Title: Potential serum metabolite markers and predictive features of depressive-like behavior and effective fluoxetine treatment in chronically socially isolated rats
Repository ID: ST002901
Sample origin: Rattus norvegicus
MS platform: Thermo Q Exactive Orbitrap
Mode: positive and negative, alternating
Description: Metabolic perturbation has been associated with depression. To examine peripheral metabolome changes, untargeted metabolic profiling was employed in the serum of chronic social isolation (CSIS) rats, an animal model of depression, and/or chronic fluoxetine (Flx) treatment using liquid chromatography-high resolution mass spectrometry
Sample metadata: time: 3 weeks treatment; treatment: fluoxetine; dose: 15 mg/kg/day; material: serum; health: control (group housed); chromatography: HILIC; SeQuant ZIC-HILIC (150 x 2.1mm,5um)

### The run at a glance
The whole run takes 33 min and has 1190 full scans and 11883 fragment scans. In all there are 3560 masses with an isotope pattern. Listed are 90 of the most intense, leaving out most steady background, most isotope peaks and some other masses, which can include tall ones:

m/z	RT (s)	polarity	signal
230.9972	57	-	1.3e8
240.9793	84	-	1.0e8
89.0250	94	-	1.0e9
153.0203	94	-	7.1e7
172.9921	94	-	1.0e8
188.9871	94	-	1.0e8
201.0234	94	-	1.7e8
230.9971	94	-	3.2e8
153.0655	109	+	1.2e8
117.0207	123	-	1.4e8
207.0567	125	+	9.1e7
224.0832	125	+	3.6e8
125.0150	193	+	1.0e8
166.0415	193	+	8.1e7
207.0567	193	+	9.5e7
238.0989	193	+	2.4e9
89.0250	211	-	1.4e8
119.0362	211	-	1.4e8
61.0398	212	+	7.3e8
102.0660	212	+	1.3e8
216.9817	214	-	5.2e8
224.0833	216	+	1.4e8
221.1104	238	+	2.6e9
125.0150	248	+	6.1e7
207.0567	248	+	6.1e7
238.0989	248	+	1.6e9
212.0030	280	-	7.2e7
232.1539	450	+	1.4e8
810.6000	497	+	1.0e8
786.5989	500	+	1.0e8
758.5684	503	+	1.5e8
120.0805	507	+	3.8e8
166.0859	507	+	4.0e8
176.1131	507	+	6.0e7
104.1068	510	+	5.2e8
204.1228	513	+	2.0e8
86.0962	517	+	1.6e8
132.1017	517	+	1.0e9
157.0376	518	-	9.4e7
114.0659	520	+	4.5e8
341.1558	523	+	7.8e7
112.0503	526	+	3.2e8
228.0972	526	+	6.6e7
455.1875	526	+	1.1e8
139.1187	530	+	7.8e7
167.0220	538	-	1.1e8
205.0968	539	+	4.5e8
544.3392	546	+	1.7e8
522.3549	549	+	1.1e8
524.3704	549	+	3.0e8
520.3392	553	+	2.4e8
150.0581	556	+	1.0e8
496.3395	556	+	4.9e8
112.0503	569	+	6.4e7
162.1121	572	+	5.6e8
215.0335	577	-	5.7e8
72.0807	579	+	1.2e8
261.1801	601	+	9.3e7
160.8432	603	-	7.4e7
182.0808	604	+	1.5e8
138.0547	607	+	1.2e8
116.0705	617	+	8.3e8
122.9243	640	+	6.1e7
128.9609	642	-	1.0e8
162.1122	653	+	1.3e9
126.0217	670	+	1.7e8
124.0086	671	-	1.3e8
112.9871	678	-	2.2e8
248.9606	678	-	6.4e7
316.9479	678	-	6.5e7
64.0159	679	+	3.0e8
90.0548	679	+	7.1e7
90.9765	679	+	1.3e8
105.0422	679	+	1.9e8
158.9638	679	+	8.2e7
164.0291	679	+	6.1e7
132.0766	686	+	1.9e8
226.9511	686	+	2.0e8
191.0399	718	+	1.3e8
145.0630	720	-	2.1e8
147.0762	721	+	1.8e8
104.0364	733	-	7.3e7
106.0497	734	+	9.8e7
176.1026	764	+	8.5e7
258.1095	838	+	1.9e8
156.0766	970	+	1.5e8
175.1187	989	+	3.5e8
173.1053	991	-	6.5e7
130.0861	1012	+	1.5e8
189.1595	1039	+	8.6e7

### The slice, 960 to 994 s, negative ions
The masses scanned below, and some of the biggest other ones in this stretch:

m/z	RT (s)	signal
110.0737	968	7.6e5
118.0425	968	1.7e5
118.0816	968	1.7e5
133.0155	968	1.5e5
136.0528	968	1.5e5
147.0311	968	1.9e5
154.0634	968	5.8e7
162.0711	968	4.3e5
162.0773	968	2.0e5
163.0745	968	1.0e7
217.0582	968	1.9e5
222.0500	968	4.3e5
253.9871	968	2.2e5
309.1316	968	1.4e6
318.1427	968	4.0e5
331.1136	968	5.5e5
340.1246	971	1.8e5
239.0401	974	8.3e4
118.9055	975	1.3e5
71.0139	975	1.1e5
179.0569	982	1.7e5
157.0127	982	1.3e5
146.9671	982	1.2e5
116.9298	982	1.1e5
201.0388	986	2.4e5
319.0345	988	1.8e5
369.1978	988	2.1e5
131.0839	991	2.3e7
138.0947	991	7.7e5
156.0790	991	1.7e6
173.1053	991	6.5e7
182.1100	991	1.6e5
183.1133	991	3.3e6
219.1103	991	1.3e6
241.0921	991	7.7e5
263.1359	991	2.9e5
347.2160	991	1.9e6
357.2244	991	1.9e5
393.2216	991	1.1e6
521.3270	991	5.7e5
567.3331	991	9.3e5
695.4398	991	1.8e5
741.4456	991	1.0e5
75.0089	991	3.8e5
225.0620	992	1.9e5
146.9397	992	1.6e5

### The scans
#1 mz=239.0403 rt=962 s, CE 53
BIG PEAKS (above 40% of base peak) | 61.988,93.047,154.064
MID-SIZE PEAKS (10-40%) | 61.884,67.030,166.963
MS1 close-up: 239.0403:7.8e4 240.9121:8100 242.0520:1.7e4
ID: Tentative composition C7H12N4NaS2-. This ion alone may not settle the call. Much of the strong signal is not assigned to this ion.

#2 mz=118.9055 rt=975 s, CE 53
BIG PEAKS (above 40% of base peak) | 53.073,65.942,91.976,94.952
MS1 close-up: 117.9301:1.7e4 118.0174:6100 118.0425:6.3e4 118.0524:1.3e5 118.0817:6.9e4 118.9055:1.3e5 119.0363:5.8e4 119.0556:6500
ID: Reads as inorganic or metal-containing ion. (p = 0.65)

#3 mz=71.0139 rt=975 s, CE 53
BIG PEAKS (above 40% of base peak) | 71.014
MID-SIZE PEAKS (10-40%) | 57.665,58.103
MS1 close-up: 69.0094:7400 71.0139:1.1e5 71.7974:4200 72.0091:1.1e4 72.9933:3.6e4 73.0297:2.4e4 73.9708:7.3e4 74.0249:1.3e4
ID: Tentative composition C3H3O2-. This ion alone may not settle the call.

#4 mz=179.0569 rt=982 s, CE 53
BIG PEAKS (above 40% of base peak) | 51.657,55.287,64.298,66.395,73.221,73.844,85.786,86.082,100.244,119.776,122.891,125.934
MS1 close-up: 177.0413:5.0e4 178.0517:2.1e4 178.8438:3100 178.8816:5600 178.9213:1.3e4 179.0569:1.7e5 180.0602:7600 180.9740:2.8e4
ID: Tentative composition C7H7N4O2-. This scan alone may not settle the call. Much of the strong signal is not assigned to this ion.

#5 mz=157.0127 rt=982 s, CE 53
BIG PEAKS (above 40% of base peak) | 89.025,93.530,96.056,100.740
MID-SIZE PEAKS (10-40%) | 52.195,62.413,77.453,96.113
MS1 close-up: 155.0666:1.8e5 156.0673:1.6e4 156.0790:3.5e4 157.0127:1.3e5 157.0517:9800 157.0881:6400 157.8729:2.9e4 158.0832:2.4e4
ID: Tentative composition C5H2N4NaO-. This ion alone may not settle the call. Much of the strong signal is not assigned to this ion.

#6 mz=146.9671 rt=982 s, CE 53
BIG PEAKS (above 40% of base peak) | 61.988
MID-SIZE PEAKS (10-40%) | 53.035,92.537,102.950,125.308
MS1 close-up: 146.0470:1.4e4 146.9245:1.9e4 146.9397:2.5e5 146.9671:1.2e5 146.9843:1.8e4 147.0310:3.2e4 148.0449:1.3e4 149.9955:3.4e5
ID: Reads as inorganic or metal-containing ion. This scan alone may not settle the call. (p = 0.78) The spectrum may be mixed.

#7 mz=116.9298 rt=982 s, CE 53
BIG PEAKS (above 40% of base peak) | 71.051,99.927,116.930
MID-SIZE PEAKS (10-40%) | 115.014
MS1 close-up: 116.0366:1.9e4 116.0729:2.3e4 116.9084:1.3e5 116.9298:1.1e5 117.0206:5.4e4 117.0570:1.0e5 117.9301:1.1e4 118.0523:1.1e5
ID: Reads as inorganic or metal-containing ion. This scan alone may not settle the call. (p = 0.78) The spectrum may be mixed.

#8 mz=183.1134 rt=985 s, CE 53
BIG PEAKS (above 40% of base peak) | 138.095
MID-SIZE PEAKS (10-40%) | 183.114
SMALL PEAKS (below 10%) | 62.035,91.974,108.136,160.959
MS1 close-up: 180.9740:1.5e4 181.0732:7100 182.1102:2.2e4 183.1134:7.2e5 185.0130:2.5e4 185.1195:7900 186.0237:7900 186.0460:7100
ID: C9H15N2O2-; most likely C9H16N2O2 as [M-H]-. No structure assigned. Much of the strong signal is not assigned to this ion.

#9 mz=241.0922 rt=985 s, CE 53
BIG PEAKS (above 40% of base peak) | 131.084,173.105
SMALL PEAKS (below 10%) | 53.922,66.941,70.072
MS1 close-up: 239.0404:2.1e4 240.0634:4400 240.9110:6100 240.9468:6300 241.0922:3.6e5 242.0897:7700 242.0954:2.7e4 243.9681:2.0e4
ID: Tentative composition C8H17O8-. Much of the strong signal is not assigned to this ion.

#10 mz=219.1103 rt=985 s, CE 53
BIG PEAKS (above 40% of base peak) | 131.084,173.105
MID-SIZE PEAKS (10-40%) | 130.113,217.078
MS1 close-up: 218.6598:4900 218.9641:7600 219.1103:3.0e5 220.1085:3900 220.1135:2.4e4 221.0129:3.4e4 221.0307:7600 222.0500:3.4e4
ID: Tentative composition C7H15N4O4-. This ion alone may not settle the call. (p = 0.70).
Annotated peaks:
173.105 = C6H13N4O2-
131.084 = C5H11N2O2-

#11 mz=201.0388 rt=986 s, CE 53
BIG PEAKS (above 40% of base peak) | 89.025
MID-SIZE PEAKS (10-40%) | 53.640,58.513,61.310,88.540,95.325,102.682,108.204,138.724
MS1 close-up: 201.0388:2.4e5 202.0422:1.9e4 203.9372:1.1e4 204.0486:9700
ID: Tentative composition C7H6N4NaO2-. This ion alone may not settle the call. Much of the strong signal is not assigned to this ion.

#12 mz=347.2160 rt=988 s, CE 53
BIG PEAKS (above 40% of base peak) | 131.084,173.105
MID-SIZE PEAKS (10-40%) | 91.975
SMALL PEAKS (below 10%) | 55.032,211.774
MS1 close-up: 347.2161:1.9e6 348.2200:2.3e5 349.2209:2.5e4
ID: Comes out with scan 10, and together they fit one molecule, C6H14N4O2, as [M+HCOO]- there and [2M-H]- here. That would make the ion C12H27N8O4-.
Annotated peaks:
173.105 = C6H13N4O2-
131.084 = C5H11N2O2-

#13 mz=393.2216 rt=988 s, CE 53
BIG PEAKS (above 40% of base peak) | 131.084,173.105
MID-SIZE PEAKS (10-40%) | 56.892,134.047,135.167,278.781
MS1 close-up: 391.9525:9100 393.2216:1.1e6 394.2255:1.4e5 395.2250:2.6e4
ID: Tentative composition C13H29N8O6-. This ion alone may not settle the call. (p = 0.79).
Annotated peaks:
173.105 = C6H13N4O2-
131.084 = C5H11N2O2-

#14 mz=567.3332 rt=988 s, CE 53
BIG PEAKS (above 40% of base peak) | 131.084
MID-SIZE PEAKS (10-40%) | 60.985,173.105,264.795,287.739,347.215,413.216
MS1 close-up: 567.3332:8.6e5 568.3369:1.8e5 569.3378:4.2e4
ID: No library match. Formula candidates: C25H52N4O6PS- 0.31.

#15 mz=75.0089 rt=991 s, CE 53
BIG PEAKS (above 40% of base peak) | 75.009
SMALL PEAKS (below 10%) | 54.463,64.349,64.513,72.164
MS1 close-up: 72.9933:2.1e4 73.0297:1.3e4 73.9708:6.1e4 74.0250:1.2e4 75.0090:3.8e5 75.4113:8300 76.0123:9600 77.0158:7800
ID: The ion is C2H3O3-. This scan alone may not settle the call.

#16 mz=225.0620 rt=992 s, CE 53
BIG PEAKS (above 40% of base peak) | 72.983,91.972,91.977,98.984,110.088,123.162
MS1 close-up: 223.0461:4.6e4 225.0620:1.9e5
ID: Tentative composition C8H9N4O4-. This ion alone may not settle the call. Much of the strong signal is not assigned to this ion.

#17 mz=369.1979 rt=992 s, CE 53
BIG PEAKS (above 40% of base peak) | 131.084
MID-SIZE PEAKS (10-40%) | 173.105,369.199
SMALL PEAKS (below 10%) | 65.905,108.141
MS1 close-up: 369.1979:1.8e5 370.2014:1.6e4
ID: Elutes with scan 10, and together they fit one molecule, C6H14N4O2, as [M+HCOO]- there and [2M+Na-2H]- here. So this ion is probably C12H26N8NaO4-.
Annotated peaks:
369.199 = C12H26N8NaO4- (precursor)
173.105 = C6H13N4O2-

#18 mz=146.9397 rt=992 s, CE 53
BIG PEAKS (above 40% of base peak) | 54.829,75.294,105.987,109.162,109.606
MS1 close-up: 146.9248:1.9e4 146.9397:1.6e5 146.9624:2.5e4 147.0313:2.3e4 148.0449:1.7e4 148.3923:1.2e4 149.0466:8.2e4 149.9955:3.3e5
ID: Reads as inorganic or metal-containing ion. This scan alone may not settle the call. (p = 0.78)

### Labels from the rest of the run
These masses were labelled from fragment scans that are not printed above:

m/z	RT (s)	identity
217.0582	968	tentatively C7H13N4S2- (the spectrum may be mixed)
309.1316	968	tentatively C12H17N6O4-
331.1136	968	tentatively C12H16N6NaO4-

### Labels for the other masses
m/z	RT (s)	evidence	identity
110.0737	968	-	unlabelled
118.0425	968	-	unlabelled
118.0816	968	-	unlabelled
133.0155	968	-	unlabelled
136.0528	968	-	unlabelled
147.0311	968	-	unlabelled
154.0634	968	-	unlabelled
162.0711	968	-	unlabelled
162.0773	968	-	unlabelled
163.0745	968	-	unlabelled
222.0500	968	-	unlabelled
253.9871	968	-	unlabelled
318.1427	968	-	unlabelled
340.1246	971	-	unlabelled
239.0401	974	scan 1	tentatively C7H12N4NaS2- (the spectrum may be mixed)
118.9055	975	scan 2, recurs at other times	probably an inorganic or metal-containing ion (perhaps background, or a peak's tail)
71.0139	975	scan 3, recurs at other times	tentatively C3H3O2- (perhaps background, or a peak's tail)
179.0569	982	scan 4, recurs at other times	tentatively C7H7N4O2- (the spectrum may be mixed) (perhaps background, or a peak's tail)
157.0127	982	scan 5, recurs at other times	tentatively C5H2N4NaO- (the spectrum may be mixed) (perhaps background, or a peak's tail)
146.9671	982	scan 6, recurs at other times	probably an inorganic or metal-containing ion (perhaps background, or a peak's tail)
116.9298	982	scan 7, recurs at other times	probably an inorganic or metal-containing ion (perhaps background, or a peak's tail)
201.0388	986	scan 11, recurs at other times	tentatively C7H6N4NaO2- (the spectrum may be mixed) (perhaps background, or a peak's tail)
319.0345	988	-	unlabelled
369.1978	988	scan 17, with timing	probably [M+Na-2H]- of the molecule that gives 347.2160 (tentatively C12H28N8O4)
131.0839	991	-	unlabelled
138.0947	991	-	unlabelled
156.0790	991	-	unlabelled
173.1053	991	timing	probably [M-H]- of the molecule that gives 219.1103 (tentatively C6H14N4O2)
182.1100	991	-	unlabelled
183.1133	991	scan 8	probably C9H16N2O2 [M-H]- (the spectrum may be mixed)
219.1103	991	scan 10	tentatively C7H15N4O4-, which with 173.1053 fits [M+HCOO]- of C6H14N4O2
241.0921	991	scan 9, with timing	tentatively C8H17O8- (the spectrum may be mixed), though it may just be [M-H+HCOONa]- of the molecule that gives 219.1103 (tentatively C6H14N4O2)
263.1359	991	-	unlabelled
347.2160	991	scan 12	tentatively C12H27N8O4-, which with 393.2216, 369.1978 and 695.4398 fits [M-H]- of C12H28N8O4
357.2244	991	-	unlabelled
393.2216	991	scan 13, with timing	probably [M+HCOO]- of the molecule that gives 347.2160 (tentatively C12H28N8O4)
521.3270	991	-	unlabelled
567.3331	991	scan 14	unlabelled
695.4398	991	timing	probably [2M-H]- of the molecule that gives 347.2160 (tentatively C12H28N8O4)
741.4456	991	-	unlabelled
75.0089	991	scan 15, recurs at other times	probably C2H3O3- (perhaps background, or a peak's tail)
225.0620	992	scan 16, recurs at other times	tentatively C8H9N4O4- (the spectrum may be mixed) (perhaps background, or a peak's tail)
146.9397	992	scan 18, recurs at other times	probably an inorganic or metal-containing ion (perhaps background, or a peak's tail)

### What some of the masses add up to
- At 991 s, 4 masses probably come from one molecule, C12H28N8O4: 347.2160 [M-H]-, 393.2216 [M+HCOO]-, 369.1978 [M+Na-2H]- and 695.4398 [2M-H]-.
- At 991 s, 2 masses probably come from one molecule, C6H14N4O2: 219.1103 [M+HCOO]- and 173.1053 [M-H]-.